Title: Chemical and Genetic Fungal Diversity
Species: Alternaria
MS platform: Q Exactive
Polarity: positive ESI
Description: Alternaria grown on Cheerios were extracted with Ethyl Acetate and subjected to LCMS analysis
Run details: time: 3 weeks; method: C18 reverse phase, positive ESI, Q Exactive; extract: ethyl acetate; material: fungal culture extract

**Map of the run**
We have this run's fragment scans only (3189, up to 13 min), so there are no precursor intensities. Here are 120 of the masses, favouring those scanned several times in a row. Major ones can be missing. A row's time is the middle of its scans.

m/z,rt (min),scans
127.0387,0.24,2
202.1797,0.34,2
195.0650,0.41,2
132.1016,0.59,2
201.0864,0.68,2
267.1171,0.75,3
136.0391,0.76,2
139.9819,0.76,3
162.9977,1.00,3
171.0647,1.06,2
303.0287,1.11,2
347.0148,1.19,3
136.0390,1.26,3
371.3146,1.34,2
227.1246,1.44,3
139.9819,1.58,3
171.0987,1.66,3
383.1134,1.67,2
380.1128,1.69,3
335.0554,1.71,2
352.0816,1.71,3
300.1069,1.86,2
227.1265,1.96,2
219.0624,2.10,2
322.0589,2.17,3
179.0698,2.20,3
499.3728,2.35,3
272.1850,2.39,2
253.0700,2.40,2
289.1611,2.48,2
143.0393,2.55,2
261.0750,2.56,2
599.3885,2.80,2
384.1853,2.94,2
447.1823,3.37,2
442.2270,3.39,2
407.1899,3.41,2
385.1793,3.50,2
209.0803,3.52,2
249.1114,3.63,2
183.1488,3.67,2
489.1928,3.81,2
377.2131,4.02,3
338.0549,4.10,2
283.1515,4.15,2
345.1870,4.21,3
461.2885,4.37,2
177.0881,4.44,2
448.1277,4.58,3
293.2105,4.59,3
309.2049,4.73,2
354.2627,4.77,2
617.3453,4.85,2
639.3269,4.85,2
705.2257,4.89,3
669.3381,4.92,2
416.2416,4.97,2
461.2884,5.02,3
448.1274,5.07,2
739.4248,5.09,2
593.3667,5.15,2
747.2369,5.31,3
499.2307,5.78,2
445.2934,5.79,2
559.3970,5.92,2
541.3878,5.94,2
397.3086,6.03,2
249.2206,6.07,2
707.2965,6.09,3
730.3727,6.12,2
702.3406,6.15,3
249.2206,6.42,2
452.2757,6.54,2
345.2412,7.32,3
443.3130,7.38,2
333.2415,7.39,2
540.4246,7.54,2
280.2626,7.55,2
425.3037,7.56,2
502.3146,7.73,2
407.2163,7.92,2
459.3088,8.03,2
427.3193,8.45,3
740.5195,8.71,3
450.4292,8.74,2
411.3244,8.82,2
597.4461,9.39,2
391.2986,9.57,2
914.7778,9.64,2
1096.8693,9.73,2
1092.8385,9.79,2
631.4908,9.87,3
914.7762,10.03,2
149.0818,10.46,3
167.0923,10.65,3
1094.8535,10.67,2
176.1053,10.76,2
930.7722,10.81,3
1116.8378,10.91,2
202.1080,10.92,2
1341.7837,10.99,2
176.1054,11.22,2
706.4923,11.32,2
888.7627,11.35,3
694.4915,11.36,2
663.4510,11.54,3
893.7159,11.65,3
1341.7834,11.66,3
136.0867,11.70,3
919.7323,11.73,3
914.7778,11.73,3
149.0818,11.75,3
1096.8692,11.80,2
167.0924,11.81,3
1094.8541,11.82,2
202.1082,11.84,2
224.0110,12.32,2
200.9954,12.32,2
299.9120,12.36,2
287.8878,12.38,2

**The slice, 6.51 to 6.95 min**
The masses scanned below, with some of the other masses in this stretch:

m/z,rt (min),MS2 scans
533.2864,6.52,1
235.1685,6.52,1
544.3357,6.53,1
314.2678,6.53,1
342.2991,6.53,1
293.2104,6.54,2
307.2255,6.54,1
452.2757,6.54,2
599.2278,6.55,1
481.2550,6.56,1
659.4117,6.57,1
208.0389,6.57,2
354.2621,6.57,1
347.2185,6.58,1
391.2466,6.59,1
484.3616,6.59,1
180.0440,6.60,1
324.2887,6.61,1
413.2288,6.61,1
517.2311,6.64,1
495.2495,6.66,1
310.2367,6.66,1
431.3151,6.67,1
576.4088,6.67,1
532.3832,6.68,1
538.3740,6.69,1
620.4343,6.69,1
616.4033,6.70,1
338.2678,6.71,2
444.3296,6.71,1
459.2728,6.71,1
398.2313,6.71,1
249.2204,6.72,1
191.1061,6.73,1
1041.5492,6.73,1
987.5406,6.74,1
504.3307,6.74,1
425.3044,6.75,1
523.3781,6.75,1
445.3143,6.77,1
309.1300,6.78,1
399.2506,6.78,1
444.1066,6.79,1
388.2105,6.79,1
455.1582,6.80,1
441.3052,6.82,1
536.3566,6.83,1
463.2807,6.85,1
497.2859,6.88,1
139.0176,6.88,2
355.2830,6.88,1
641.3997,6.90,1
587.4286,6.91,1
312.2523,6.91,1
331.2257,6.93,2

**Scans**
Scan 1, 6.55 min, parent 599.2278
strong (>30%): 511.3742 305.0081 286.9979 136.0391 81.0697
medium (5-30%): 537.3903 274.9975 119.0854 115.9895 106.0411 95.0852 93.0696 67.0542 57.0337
By mass alone: 119.0854 C9H11+, 95.0852 C7H11+, 93.0696 C7H9+, 81.0697 C6H9+, 67.0542 C5H7+, 57.0337 C3H5O+. No confident formula. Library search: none.

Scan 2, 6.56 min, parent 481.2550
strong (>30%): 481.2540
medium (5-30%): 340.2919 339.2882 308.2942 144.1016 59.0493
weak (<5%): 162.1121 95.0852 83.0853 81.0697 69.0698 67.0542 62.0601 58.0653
The ion is C27H38NaO6+. Another ion of the same compound would help confirm this.

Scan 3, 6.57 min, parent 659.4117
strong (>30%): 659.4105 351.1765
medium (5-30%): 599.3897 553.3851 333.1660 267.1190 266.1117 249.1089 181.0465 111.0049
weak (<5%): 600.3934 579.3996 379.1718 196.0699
Best ion formula, uncertain: C36H60NaO9+.
Assigned peaks:
111.0049 = C3H4NaO3+
181.0465 = C7H10NaO4+
249.1089 = C12H18NaO4+
267.1190 = C12H20NaO5+
333.1660 = C17H26NaO5+
351.1765 = C17H28NaO6+
379.1718 = C18H28NaO7+
579.3996 = C35H56NaO5+ (CH4O4 lost)
599.3897 = C34H56NaO7+ (C2H4O2 lost)
659.4105 = C36H60NaO9+ (precursor)
Possible structures for C36H60O9 [M+Na]+ (probability):
CC(=O)OC(C1CC(C)C2C(O1)C(O)C1(C)C3CCC4C(C)(C)C(OC(CO)OCCO)CCC45CC35CCC21C)C(C)(C)O, p=0.10
CC(=O)OC1CCC2(C)C(CCC(C)(O)C2CCC2C(C)(OC(C)=O)CCC3OC(C)(C)C(OC(C)=O)CCC32C)OC1(C)C, p=0.04
something else, p=0.86

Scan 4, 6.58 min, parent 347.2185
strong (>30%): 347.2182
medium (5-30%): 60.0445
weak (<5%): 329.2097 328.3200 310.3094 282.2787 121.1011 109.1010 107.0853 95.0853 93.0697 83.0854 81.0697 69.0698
The ion is C19H32NaO4+. Another ion of the same compound would help confirm this.

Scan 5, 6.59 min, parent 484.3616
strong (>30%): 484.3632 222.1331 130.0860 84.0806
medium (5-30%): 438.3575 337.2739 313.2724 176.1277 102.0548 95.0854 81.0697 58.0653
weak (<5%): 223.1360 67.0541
Likely formula C27H49NO6 ([M+H]+, ion C27H50NO6+).
Assigned peaks:
58.0653 = C3H8N+
67.0541 = C5H7+
81.0697 = C6H9+
84.0806 = C5H10N+
95.0854 = C7H11+
102.0548 = C4H8NO2+
130.0860 = C6H12NO2+
176.1277 = C8H18NO3+
222.1331 = C9H20NO5+
313.2724 = C19H37O3+ (C8H13NO3 lost)
337.2739 = C21H37O3+ (C6H13NO3 lost)
438.3575 = C26H48NO4+ (CH2O2 lost)
484.3632 = C27H50NO6+ (precursor)

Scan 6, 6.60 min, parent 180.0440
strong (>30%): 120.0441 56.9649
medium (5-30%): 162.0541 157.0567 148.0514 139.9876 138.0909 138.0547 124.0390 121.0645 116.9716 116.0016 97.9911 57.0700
By mass alone: 57.0700 C4H9+. No confident formula. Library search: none.

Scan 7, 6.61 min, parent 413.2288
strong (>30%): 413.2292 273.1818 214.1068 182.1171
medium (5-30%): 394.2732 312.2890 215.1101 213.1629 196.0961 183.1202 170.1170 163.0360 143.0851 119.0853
The ion is C23H34NaO5+. A better scan would help confirm this.

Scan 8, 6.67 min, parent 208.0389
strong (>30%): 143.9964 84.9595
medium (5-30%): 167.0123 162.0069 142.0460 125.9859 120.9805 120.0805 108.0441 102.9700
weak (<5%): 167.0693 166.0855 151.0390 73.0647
Likely calcium adduct ion: CaC7H10N3O2+. A better scan would help confirm this.

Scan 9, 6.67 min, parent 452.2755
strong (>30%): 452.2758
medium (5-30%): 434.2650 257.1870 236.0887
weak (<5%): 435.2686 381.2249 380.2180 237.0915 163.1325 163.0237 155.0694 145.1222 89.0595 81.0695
[M+Na]+ of C26H39NO4; a weak lead is Antibiotic PF 1052, CCC(C)C1C(=O)C(=C(O)C2C3C(C)CC(C)CC3C=CC2C2(C)OC2C)C(=O)N1C or something close to it. Likely class: Pyrrolidines.
Assigned peaks:
81.0695 = C6H9+
163.1325 = C8H19O3+
236.0887 = C10H15NNaO4+
257.1870 = C16H26NaO+ (C10H13NO3 lost)
380.2180 = C22H31NNaO3+ (C4H8O lost)
434.2650 = C26H37NNaO3+ (H2O lost)
452.2758 = C26H39NNaO4+ (precursor)

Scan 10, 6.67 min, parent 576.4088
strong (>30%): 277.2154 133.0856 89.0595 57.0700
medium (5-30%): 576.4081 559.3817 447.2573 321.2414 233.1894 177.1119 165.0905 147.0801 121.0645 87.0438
Tentatively Anapoe-X-114, CC(C)(C)CC(C)(C)c1ccc(OCCOCCOCCOCCOCCOCCOCCOCCO)cc1 (C30H54O9, [M+NH4]+).
Assigned peaks:
57.0700 = C4H9+
87.0438 = C4H7O2+
89.0595 = C4H9O2+
121.0645 = C8H9O+
133.0856 = C6H13O3+
147.0801 = C10H11O+
165.0905 = C10H13O2+
177.1119 = C8H17O4+
233.1894 = C16H25O+
277.2154 = C18H29O2+
447.2573 = C22H39O9+ (C8H19N lost)
559.3817 = C30H55O9+ (NH3 lost)
576.4081 = C30H58NO9+ (precursor)
Possible structures for C30H54O9 [M+NH4]+ (probability):
Anapoe-X-114, CC(C)(C)CC(C)(C)c1ccc(OCCOCCOCCOCCOCCOCCOCCOCCO)cc1, p=0.53
CCCCCCCCc1ccc(OCCOCCOCCOCCOCCOCCOCCOCCO)cc1, p=0.11
something else, p=0.36

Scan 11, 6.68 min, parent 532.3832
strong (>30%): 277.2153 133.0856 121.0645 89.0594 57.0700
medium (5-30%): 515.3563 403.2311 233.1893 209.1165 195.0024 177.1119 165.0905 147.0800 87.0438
[M+NH4]+ of C28H50O8, probably CC(C)(C)CC(C)(C)c1ccc(OCCOCCOCCOCCOCCOCCOCCO)cc1. Likely class: Benzene and substituted derivatives.
Assigned peaks:
57.0700 = C4H9+
87.0438 = C4H7O2+
121.0645 = C8H9O+
147.0800 = C10H11O+
165.0905 = C10H13O2+
209.1165 = C12H17O3+
233.1893 = C16H25O+
277.2153 = C18H29O2+
403.2311 = C20H35O8+ (C8H19N lost)
515.3563 = C28H51O8+ (NH3 lost)
Possible structures for C28H50O8 [M+NH4]+ (probability):
CC(C)(C)CC(C)(C)c1ccc(OCCOCCOCCOCCOCCOCCOCCO)cc1, p=0.77
something else, p=0.23

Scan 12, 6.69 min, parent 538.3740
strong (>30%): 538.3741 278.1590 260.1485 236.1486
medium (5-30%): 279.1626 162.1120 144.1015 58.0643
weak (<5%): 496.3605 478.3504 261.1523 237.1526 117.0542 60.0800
Best ion formula, uncertain: C30H52NO7+.
Assigned peaks:
58.0643 = C3H8N+
144.1015 = C7H14NO2+
162.1120 = C7H16NO3+
236.1486 = C10H22NO5+
260.1485 = C12H22NO5+
278.1590 = C12H24NO6+
478.3504 = C28H48NO5+ (C2H4O2 lost)
496.3605 = C28H50NO6+ (C2H2O lost)
538.3741 = C30H52NO7+ (precursor)

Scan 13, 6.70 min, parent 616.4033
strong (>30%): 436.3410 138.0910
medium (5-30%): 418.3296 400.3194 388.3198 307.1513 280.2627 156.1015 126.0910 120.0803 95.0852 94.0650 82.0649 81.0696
Likely formula C32H57NO10 ([M+H]+, ion C32H58NO10+).
Assigned peaks:
81.0696 = C6H9+
82.0649 = C5H8N+
94.0650 = C6H8N+
95.0852 = C7H11+
120.0803 = C8H10N+
126.0910 = C7H12NO+
138.0910 = C8H12NO+
156.1015 = C8H14NO2+
280.2627 = C18H34NO+
388.3198 = C25H42NO2+
418.3296 = C26H44NO3+ (C6H14O7 lost)
436.3410 = C26H46NO4+ (C6H12O6 lost)

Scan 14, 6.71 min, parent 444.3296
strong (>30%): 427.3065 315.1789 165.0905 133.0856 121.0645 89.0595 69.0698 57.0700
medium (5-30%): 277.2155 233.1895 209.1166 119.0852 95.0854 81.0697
Tentatively CC(C)(C)CC(C)(C)c1ccc(OCCOCCOCCOCCOCCO)cc1 (C24H42O6, [M+NH4]+).
Assigned peaks:
57.0700 = C4H9+
69.0698 = C5H9+
81.0697 = C6H9+
95.0854 = C7H11+
119.0852 = C9H11+
121.0645 = C8H9O+
165.0905 = C10H13O2+
209.1166 = C12H17O3+
233.1895 = C16H25O+
315.1789 = C16H27O6+ (C8H19N lost)
Possible structures for C24H42O6 [M+NH4]+ (probability):
CC(C)(C)CC(C)(C)c1ccc(OCCOCCOCCOCCOCCO)cc1, p=0.56
something else, p=0.44

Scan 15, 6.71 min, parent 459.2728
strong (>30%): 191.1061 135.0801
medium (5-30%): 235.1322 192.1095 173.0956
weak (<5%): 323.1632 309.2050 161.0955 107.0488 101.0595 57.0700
[M+H]+ of C27H38O6, probably CCCCOCCOCC(O)COc1ccc(C(C)(C)c2ccc(OCC3CO3)cc2)cc1. Likely class: Benzene and substituted derivatives.
Assigned peaks:
135.0801 = C9H11O+
173.0956 = C12H13O+
191.1061 = C12H15O2+
235.1322 = C14H19O3+
309.2050 = C18H29O4+ (C9H10O2 lost)
Possible structures for C27H38O6 [M+H]+ (probability):
CCCCOCCOCC(O)COc1ccc(C(C)(C)c2ccc(OCC3CO3)cc2)cc1, p=0.71
something else, p=0.29

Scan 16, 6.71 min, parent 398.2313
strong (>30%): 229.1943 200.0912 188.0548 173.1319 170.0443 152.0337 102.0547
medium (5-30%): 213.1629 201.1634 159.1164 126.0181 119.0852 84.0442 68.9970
Likely formula C24H31NO4 ([M+H]+, ion C24H32NO4+). Likely class: Pyrrolines.
Assigned peaks:
68.9970 = C3HO2+
84.0442 = C4H6NO+
102.0547 = C4H8NO2+
119.0852 = C9H11+
126.0181 = C5H4NO3+
152.0337 = C7H6NO3+
159.1164 = C12H15+
170.0443 = C7H8NO4+
173.1319 = C13H17+
200.0912 = C9H14NO4+ (C15H18 lost)
201.1634 = C15H21+ (C9H11NO4 lost)
213.1629 = C16H21+ (C8H11NO4 lost)
229.1943 = C17H25+ (C7H7NO4 lost)
Possible structures for C24H31NO4 [M+H]+ (probability):
Altercrasin E, CC=CC1C=C2C=CC3CC(C)CCC3C2(C)C(=O)C12C(=O)NC(C(C)O)C2=O, p=0.15
CC=CC=CC1C=CC2CC(C)C=CC2C1(C)C(O)=C1C(=O)NC(C(C)O)C1=O (in silico), p=0.10
something else, p=0.75

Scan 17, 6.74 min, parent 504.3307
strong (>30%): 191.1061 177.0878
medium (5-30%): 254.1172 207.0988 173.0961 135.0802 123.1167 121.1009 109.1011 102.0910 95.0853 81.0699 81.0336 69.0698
Best ion formula, uncertain: C29H46NO6+.
Assigned peaks:
69.0698 = C5H9+
81.0336 = C5H5O+
81.0699 = C6H9+
95.0853 = C7H11+
109.1011 = C8H13+
121.1009 = C9H13+
123.1167 = C9H15+
135.0802 = C9H11O+
173.0961 = C12H13O+
191.1061 = C12H15O2+
254.1172 = C16H16NO2+

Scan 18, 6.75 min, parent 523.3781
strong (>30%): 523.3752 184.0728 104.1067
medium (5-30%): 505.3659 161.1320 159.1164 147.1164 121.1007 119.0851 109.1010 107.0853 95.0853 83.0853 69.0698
By mass alone: 161.1320 C12H17+, 159.1164 C12H15+, 147.1164 C11H15+, 121.1007 C9H13+, 119.0851 C9H11+, 109.1010 C8H13+, 107.0853 C8H11+, 104.1067 C5H14NO+, 95.0853 C7H11+, 83.0853 C6H11+, 69.0698 C5H9+. Often a marker: 104.1067 (choline); isomers are possible. No confident formula. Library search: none.

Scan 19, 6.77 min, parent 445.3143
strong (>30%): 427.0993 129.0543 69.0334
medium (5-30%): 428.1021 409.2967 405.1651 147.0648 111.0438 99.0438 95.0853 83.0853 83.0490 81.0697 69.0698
The ion is C24H45O7+.
Assigned peaks:
69.0334 = C4H5O+
69.0698 = C5H9+
81.0697 = C6H9+
83.0490 = C5H7O+
83.0853 = C6H11+
95.0853 = C7H11+
99.0438 = C5H7O2+
111.0438 = C6H7O2+
129.0543 = C6H9O3+
147.0648 = C6H11O4+

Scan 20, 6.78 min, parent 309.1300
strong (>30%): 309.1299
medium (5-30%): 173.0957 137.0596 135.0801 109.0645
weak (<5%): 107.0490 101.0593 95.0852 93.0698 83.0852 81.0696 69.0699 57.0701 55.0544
Best ion formula, uncertain: C14H22NaO6+. A better scan would help confirm this.
Assigned peaks:
55.0544 = C4H7+
57.0701 = C4H9+
69.0699 = C5H9+
81.0696 = C6H9+
83.0852 = C6H11+
93.0698 = C7H9+
95.0852 = C7H11+
101.0593 = C5H9O2+
107.0490 = C7H7O+
109.0645 = C7H9O+
135.0801 = C9H11O+ (C5H11NaO5 lost)
137.0596 = C8H9O2+ (C6H13NaO4 lost)
173.0957 = C12H13O+
309.1299 = C14H22NaO6+ (precursor)

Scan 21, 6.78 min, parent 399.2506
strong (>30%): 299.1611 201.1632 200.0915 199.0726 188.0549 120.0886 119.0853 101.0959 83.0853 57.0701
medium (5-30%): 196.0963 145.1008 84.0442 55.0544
[M+H]+ of C18H39O7P, probably Tri(butoxyethyl)phosphate, CCCCOCCOP(=O)(OCCOCCCC)OCCOCCCC. A better scan would help confirm this.
Assigned peaks:
55.0544 = C4H7+
57.0701 = C4H9+
83.0853 = C6H11+
101.0959 = C6H13O+
119.0853 = C9H11+
145.1008 = C11H13+
199.0726 = C6H16O5P+
201.1632 = C15H21+
299.1611 = C12H28O6P+ (C6H12O lost)
Possible structures for C18H39O7P [M+H]+ (probability):
Tri(butoxyethyl)phosphate, CCCCOCCOP(=O)(OCCOCCCC)OCCOCCCC, p=0.82
something else, p=0.18

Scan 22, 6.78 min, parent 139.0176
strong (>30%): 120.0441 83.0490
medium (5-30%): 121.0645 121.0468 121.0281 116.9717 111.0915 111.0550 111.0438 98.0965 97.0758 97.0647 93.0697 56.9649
Likely calcium adduct ion: CaC4H7N2O+. A better scan would help confirm this.

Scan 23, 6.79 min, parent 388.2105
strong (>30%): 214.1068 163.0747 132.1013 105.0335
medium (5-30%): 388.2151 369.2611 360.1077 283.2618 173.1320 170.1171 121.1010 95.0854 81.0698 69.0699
Best ion formula, uncertain: C22H30NO5+.
Assigned peaks:
69.0699 = C5H9+
81.0698 = C6H9+
95.0854 = C7H11+
105.0335 = C7H5O+
121.1010 = C9H13+
163.0747 = C10H11O2+
170.1171 = C9H16NO2+
173.1320 = C13H17+
214.1068 = C10H16NO4+ (C12H14O lost)
388.2151 = C22H30NO5+ (precursor)

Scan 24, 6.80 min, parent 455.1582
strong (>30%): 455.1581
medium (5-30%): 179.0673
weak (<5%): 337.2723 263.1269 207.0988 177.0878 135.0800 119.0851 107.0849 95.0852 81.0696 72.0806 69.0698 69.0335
Likely formula C24H29ClO5 ([M+Na]+, ion C24H29ClNaO5+). A better scan would help confirm this.
Assigned peaks:
69.0335 = C4H5O+
69.0698 = C5H9+
81.0696 = C6H9+
95.0852 = C7H11+
107.0849 = C8H11+
119.0851 = C9H11+
135.0800 = C9H11O+
177.0878 = C9H14NaO2+
179.0673 = C8H12NaO3+
207.0988 = C10H16NaO3+
263.1269 = C15H19O4+ (C9H10ClNaO lost)
455.1581 = C24H29ClNaO5+ (precursor)

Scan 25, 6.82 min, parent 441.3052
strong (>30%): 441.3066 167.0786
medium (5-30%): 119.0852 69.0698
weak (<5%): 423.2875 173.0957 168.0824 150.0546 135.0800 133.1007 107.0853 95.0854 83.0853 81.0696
By mass alone: 119.0852 C9H11+, 69.0698 C5H9+. Ranked ion formulas (unconfirmed): C22H41N4O5+ 0.16. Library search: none.

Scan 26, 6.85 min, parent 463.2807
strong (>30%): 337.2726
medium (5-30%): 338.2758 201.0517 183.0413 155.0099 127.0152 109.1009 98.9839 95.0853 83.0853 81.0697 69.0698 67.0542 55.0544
[M+H]+ of C23H43O7P; a weak lead is CCCCCC=CCC=CCCCCCCCC(=O)OCC(O)COP(=O)(O)OCC or something close to it. Likely class: Glycerophospholipids.
Assigned peaks:
55.0544 = C4H7+
67.0542 = C5H7+
69.0698 = C5H9+
81.0697 = C6H9+
83.0853 = C6H11+
95.0853 = C7H11+
98.9839 = H4O4P+
109.1009 = C8H13+
127.0152 = C2H8O4P+
155.0099 = C3H8O5P+
183.0413 = C5H12O5P+
201.0517 = C5H14O6P+
337.2726 = C21H37O3+ (C2H7O4P lost)

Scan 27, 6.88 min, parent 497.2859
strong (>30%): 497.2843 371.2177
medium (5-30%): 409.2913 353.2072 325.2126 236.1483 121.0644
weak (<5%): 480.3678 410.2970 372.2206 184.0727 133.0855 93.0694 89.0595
Likely formula C28H42O6 ([M+Na]+, ion C28H42NaO6+). Likely class: Prenol lipids. A better scan would help confirm this.
Assigned peaks:
93.0694 = C7H9+
121.0644 = C8H9O+
325.2126 = C20H30NaO2+ (C8H12O4 lost)
353.2072 = C21H30NaO3+ (C7H12O3 lost)
371.2177 = C21H32NaO4+ (C7H10O2 lost)
497.2843 = C28H42NaO6+ (precursor)

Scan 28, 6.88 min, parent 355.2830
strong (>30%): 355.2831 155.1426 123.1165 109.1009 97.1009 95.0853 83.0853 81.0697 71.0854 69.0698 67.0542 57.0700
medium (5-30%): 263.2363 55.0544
Likely formula C21H38O4 ([M+H]+, ion C21H39O4+). Likely class: Fatty Acyls.
Assigned peaks:
55.0544 = C4H7+
57.0700 = C4H9+
67.0542 = C5H7+
69.0698 = C5H9+
71.0854 = C5H11+
81.0697 = C6H9+
83.0853 = C6H11+
95.0853 = C7H11+
97.1009 = C7H13+
109.1009 = C8H13+
123.1165 = C9H15+
155.1426 = C10H19O+
263.2363 = C18H31O+ (C3H8O3 lost)
355.2831 = C21H39O4+ (precursor)

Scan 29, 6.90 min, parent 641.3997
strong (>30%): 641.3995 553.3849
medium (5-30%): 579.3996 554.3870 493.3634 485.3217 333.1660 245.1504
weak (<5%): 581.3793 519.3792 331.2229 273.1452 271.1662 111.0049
Likely formula C36H58O8 ([M+Na]+, ion C36H58NaO8+).
Assigned peaks:
111.0049 = C3H4NaO3+
245.1504 = C14H22NaO2+
271.1662 = C16H24NaO2+
273.1452 = C15H22NaO3+
331.2229 = C19H32NaO3+
333.1660 = C17H26NaO5+
485.3217 = C28H46NaO5+ (C8H12O3 lost)
493.3634 = C31H50NaO3+ (C5H8O5 lost)
519.3792 = C33H52NaO3+ (C3H6O5 lost)
553.3849 = C33H54NaO5+ (C3H4O3 lost)
579.3996 = C35H56NaO5+ (CH2O3 lost)
581.3793 = C34H54NaO6+ (C2H4O2 lost)
641.3995 = C36H58NaO8+ (precursor)

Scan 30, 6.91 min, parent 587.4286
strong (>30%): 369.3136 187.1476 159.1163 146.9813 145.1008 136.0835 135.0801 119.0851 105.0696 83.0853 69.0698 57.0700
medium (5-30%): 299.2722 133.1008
By mass alone: 159.1163 C12H15+, 145.1008 C11H13+, 135.0801 C9H11O+, 133.1008 C10H13+, 119.0851 C9H11+, 105.0696 C8H9+, 83.0853 C6H11+, 69.0698 C5H9+, 57.0700 C4H9+. No confident formula. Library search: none.

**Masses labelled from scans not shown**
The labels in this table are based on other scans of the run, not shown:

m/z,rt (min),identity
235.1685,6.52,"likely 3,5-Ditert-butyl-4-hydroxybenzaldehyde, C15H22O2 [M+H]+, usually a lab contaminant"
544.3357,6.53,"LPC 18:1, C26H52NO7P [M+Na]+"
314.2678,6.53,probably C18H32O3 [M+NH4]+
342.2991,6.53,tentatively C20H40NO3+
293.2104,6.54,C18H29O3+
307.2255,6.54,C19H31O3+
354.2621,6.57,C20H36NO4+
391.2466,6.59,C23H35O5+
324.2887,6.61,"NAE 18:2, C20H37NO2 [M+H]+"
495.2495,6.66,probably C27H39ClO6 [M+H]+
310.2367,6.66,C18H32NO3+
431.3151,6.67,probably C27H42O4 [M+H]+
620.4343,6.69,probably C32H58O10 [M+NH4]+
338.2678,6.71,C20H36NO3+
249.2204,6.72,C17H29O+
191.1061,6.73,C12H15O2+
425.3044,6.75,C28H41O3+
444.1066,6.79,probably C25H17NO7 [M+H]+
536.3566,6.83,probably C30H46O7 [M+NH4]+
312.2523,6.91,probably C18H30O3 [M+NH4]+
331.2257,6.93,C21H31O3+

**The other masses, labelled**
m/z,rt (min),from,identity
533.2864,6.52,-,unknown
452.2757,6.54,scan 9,"tentatively Antibiotic PF 1052 or an isomer, C26H39NO4 [M+Na]+"
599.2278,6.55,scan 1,unknown
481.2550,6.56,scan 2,probably C27H38NaO6+
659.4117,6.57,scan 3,tentatively C36H60NaO9+
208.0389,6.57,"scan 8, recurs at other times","probably a calcium adduct ion (perhaps background, or a peak's tail)"
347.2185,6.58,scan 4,probably C19H32NaO4+
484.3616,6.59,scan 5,probably C27H49NO6 [M+H]+
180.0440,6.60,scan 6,unknown
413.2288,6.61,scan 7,probably C23H34NaO5+
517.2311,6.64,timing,probably [M+Na]+ of the molecule that gives 495.2495 (C27H39ClO6)
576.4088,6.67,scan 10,"tentatively Anapoe-X-114, C30H54O9 [M+NH4]+, usually a lab contaminant"
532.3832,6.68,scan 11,"likely CC(C)(C)CC(C)(C)c1ccc(OCCOCCOCCOCCOCCOCCOCCO)cc1, C28H50O8 [M+NH4]+, usually a lab contaminant"
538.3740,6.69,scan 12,tentatively C30H52NO7+
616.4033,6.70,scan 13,probably C32H57NO10 [M+H]+
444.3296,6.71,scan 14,"tentatively CC(C)(C)CC(C)(C)c1ccc(OCCOCCOCCOCCOCCO)cc1, C24H42O6 [M+NH4]+, usually a lab contaminant"
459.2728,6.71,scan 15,"likely CCCCOCCOCC(O)COc1ccc(C(C)(C)c2ccc(OCC3CO3)cc2)cc1, C27H38O6 [M+H]+, usually a lab contaminant"
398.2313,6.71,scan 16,probably C24H31NO4 [M+H]+
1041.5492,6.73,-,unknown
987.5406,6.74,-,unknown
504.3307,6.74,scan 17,tentatively C29H46NO6+
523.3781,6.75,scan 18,unknown
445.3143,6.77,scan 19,C24H45O7+
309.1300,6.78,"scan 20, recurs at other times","tentatively C14H22NaO6+ (perhaps background, or a peak's tail)"
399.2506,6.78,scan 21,"likely Tri(butoxyethyl)phosphate, C18H39O7P [M+H]+, usually a lab contaminant"
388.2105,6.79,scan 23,tentatively C22H30NO5+
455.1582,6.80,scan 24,probably C24H29ClO5 [M+Na]+
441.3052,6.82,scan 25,unknown
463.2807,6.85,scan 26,"tentatively CCCCCC=CCC=CCCCCCCCC(=O)OCC(O)COP(=O)(O)OCC or an isomer, C23H43O7P [M+H]+"
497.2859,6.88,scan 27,probably C28H42O6 [M+Na]+
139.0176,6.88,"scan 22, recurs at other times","probably a calcium adduct ion (perhaps background, or a peak's tail)"
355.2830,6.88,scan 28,probably C21H38O4 [M+H]+
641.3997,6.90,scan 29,probably C36H58O8 [M+Na]+
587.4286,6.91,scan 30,unknown

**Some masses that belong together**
- At 6.66 min, 2 masses probably come from one molecule, C27H39ClO6: 495.2495 [M+H]+ and 517.2311 [M+Na]+.